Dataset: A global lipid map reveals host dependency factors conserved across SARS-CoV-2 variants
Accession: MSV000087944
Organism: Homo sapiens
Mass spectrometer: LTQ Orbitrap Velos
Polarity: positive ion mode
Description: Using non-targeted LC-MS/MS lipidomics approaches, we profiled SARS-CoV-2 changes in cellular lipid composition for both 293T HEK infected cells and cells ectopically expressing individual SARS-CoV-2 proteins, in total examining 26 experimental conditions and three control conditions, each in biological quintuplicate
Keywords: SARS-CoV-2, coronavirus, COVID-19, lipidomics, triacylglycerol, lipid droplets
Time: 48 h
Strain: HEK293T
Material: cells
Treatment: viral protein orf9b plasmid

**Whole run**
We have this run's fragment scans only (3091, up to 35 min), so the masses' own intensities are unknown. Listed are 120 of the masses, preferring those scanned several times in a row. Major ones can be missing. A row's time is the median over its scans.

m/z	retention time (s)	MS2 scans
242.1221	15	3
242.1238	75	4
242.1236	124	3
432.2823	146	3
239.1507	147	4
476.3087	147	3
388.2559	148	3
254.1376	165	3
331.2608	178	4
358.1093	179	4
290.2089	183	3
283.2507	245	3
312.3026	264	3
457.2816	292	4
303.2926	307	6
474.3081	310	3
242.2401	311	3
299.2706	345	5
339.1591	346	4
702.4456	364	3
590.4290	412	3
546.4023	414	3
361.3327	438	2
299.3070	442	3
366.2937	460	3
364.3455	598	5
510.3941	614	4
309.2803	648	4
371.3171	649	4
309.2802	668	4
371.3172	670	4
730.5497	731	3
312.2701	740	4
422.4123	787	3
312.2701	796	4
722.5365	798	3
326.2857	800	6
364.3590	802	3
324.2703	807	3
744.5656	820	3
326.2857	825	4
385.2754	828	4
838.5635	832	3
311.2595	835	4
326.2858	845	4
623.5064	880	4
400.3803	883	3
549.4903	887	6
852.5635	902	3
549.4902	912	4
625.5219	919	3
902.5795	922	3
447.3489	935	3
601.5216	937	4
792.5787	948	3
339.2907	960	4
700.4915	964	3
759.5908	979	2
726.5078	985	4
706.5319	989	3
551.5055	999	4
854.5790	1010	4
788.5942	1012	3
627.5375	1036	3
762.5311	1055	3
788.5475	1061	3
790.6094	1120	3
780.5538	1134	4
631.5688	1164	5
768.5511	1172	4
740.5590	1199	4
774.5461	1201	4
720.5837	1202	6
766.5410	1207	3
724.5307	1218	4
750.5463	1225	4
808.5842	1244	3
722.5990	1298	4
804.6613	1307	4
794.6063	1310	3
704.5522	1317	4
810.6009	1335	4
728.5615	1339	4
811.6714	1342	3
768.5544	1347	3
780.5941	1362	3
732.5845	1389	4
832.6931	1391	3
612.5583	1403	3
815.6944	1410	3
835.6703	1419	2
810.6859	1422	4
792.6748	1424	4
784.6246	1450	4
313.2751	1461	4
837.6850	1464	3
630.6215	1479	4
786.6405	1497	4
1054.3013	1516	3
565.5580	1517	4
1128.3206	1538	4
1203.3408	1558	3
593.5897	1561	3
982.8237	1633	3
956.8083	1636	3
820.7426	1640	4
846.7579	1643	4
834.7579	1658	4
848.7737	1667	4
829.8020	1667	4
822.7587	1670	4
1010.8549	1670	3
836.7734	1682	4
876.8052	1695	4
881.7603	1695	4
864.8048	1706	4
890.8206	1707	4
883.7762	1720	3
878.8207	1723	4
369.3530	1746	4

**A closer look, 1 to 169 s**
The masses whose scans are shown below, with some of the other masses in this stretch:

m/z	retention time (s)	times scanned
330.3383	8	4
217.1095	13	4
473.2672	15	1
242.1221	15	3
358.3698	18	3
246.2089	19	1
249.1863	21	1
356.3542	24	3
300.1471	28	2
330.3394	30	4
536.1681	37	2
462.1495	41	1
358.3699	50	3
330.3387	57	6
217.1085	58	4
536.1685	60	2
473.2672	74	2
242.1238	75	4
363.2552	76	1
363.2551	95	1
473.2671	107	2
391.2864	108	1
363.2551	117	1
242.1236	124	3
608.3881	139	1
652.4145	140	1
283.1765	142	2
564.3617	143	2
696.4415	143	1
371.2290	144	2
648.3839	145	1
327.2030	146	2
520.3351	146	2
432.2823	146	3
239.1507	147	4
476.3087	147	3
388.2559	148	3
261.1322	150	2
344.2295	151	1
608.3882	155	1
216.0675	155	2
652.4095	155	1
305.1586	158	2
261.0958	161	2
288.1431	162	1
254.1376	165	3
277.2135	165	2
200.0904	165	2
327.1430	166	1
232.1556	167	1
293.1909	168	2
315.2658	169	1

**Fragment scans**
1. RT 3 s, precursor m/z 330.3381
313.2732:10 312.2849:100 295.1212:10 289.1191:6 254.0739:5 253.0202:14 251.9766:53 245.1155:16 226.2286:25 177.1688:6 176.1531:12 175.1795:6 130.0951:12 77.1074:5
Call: Ion formula probably C20H44NO2+. Some main peaks are unassigned, so the spectrum may be mixed.

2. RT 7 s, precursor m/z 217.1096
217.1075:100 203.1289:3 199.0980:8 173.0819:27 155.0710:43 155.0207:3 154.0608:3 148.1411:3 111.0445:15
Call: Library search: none. Formula: undetermined. Losses from the precursor: H2O to 199.0980. By mass alone: 173.0819 C8H13O4+, 155.0710 C8H11O3+.

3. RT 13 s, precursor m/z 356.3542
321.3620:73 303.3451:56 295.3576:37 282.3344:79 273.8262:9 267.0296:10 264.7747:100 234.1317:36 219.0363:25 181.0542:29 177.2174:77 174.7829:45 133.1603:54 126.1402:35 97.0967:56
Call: Ion formula probably C22H46NO2+. Some main peaks are unassigned, so the spectrum may be mixed.

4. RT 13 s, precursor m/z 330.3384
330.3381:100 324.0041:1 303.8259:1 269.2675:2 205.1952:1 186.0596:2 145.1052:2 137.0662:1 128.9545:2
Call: The ion is C20H44NO2+. This scan alone may not settle the call.

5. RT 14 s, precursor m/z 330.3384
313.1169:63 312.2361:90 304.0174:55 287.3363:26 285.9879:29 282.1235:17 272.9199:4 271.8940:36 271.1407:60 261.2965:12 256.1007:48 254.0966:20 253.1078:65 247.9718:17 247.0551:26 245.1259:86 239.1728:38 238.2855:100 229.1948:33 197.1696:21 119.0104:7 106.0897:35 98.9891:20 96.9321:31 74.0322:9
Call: Ion formula probably C20H44NO2+. Some main peaks are unassigned, so the spectrum may be mixed.

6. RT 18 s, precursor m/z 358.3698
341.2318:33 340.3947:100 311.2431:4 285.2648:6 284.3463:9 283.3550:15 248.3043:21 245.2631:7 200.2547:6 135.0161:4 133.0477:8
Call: Ion formula probably C22H48NO2+. Some main peaks are unassigned, so the spectrum may be mixed.

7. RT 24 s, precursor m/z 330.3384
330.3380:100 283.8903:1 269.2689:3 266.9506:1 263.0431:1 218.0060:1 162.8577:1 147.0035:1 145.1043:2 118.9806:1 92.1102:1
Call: Ion formula probably C20H44NO2+.

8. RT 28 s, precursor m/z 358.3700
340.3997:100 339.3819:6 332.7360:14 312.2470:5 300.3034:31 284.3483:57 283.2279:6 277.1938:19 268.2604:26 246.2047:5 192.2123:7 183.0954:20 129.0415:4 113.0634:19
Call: Ion formula probably C22H48NO2+. This scan alone may not settle the call. Some main peaks are unassigned, so the spectrum may be mixed.

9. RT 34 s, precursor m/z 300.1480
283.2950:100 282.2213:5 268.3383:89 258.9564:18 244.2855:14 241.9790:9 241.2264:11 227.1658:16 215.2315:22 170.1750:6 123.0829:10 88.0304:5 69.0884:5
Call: Ion formula probably C14H23ClN3O2+. This scan alone may not settle the call. Some main peaks are unassigned, so the spectrum may be mixed.

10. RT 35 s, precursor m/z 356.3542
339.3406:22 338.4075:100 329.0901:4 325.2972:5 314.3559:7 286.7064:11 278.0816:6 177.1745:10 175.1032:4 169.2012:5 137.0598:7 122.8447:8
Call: Ion formula probably C22H46NO2+. Some main peaks are unassigned, so the spectrum may be mixed.

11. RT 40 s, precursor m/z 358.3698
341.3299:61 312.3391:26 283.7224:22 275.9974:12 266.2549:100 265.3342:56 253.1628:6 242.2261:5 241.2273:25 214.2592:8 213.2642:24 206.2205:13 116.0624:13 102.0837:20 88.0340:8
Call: Ion formula probably C22H48NO2+.

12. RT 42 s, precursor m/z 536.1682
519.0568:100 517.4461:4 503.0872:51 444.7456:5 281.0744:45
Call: Likely siloxane background ion. This scan alone may not settle the call. (p = 0.93)

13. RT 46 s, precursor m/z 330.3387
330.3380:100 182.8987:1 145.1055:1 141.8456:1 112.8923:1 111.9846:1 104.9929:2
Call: Ion formula probably C20H44NO2+. This scan alone may not settle the call.

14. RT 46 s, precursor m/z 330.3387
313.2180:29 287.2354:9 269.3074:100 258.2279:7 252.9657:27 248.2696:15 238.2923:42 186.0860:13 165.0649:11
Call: Ion formula probably C20H44NO2+. This scan alone may not settle the call. Some main peaks are unassigned, so the spectrum may be mixed.

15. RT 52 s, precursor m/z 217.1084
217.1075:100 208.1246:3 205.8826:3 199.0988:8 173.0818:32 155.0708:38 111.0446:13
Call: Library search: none. Ranked ion formulas (unconfirmed): C10H17O5+, score 0.90. If right, neutral C10H16O5, [M+H]+. If C10H17O5+: peaks explained: 173.0818 C8H13O4+, 155.0708 C8H11O3+, 111.0446 C6H7O2+. Losses from the precursor: H2O to 199.0988.

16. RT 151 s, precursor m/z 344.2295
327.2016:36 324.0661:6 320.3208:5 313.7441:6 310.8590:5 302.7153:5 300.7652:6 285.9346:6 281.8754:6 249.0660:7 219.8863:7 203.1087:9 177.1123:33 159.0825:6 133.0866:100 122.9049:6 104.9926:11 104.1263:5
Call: Likely heptaethylene glycol, OCCOCCOCCOCCOCCOCCOCCO (C14H30O8, [M+NH4]+). This scan alone may not settle the call. (p = 0.87).
Peak assignments: 133.0866 C6H13O3+ (*CCOCCOCCO); 177.1123 C8H17O4+ (*CCOCCOCCOCCO)
Structure candidates for C14H30O8 [M+NH4]+, most likely first: heptaethylene glycol, OCCOCCOCCOCCOCCOCCOCCO 87%; something else 13%

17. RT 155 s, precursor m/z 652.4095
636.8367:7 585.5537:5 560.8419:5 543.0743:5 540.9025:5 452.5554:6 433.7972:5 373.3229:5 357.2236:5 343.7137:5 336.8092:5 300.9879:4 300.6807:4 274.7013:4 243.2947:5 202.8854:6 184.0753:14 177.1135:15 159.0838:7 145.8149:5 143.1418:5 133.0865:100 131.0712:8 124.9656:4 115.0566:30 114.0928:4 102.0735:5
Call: Ion formula probably C35H58NO10+. This spectrum alone may not be enough to confirm it. (p = 0.68).
Peak assignments: 114.0928 C6H12NO+; 131.0712 C6H11O3+; 357.2236 C26H29O+

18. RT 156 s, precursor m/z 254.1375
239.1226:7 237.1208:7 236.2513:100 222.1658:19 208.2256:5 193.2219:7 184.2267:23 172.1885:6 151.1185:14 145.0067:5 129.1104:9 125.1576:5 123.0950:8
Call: Ion formula probably C11H21NNaO4+. Another ion of the same compound would help confirm this. Some main peaks are unassigned, so the spectrum may be mixed.

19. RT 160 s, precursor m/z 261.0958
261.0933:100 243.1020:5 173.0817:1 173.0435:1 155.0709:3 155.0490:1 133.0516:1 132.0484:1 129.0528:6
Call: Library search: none. Formula: undetermined. Losses from the precursor: C5H8O4 to 129.0528. By mass alone: 173.0817 C8H13O4+, 155.0709 C8H11O3+, 133.0516 C6H5N4+.

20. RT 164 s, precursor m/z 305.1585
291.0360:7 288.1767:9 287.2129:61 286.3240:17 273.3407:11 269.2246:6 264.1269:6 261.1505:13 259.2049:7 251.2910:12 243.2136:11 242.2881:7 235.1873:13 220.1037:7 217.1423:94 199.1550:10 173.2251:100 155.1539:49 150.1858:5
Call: The ion is C12H26NaO7+. Another ion of the same compound would help confirm this. Some main peaks are unassigned, so the spectrum may be mixed.

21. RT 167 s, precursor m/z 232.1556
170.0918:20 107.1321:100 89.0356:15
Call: Ion formula probably C11H22NO4+. Some main peaks are unassigned, so the spectrum may be mixed.

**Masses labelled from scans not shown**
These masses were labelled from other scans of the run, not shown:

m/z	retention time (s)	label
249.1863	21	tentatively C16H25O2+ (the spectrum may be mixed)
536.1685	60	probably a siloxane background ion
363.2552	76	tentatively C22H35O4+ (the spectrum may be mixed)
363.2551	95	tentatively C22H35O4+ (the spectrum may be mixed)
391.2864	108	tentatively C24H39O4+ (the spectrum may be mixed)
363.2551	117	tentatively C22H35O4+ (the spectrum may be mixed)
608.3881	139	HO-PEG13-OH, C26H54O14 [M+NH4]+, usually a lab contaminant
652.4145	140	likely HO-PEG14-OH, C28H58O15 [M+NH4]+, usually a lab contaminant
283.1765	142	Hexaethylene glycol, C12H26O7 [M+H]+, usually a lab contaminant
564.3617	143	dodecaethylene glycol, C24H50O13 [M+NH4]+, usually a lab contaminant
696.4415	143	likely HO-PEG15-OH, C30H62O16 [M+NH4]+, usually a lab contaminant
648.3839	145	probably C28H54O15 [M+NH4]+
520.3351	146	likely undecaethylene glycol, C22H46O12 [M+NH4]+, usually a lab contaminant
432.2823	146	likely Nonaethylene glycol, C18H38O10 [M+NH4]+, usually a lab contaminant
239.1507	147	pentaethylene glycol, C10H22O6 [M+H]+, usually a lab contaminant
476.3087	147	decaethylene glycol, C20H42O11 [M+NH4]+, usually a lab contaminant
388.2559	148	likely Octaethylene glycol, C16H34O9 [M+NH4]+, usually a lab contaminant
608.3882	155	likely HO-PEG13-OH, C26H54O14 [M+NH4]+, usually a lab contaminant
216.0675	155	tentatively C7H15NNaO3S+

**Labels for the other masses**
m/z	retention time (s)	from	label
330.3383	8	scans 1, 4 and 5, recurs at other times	tentatively C20H44NO2+ (the spectrum may be mixed) (perhaps background, or a peak's tail)
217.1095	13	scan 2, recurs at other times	unlabelled (perhaps background, or a peak's tail)
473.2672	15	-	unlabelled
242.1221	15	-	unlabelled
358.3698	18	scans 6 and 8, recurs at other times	tentatively C22H48NO2+ (the spectrum may be mixed) (perhaps background, or a peak's tail)
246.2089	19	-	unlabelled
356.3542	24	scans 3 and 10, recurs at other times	tentatively C22H46NO2+ (the spectrum may be mixed) (perhaps background, or a peak's tail)
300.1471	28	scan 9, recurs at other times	tentatively C14H23ClN3O2+ (the spectrum may be mixed) (perhaps background, or a peak's tail)
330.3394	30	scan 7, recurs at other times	tentatively C20H44NO2+ (perhaps background, or a peak's tail)
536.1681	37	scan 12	probably a siloxane background ion
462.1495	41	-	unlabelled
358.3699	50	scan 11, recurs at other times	tentatively C22H48NO2+ (perhaps background, or a peak's tail)
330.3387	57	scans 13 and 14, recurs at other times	tentatively C20H44NO2+ (perhaps background, or a peak's tail)
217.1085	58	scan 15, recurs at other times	unlabelled (perhaps background, or a peak's tail)
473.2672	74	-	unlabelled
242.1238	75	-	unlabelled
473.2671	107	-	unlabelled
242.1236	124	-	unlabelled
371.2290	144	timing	probably [M+H]+ of the molecule that gives 388.2559 (likely Octaethylene glycol), usually a lab contaminant
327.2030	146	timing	probably [M+H]+ of the molecule that gives 344.2295 (likely heptaethylene glycol), usually a lab contaminant
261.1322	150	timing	probably [M+Na]+ of the molecule that gives 239.1507 (pentaethylene glycol), usually a lab contaminant
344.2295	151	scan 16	likely heptaethylene glycol, C14H30O8 [M+NH4]+, usually a lab contaminant
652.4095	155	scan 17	tentatively C35H58NO10+
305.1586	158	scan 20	probably C12H26NaO7+ (the spectrum may be mixed)
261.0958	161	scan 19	unlabelled
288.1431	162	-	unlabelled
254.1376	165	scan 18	tentatively C11H21NNaO4+ (the spectrum may be mixed)
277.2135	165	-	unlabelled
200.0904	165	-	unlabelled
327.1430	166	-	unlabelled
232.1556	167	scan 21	tentatively C11H22NO4+ (the spectrum may be mixed)
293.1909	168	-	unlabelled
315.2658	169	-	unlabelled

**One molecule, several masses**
- At 147 s, 2 masses probably come from one molecule, pentaethylene glycol (C10H22O6), usually a lab contaminant: 239.1507 [M+H]+ and 261.1322 [M+Na]+.
- At 148 s, 2 masses probably come from one molecule, likely Octaethylene glycol (C16H34O9), usually a lab contaminant: 388.2559 [M+NH4]+ and 371.2290 [M+H]+.
- At 151 s, 2 masses probably come from one molecule, likely heptaethylene glycol (C14H30O8), usually a lab contaminant: 344.2295 [M+NH4]+ and 327.2030 [M+H]+.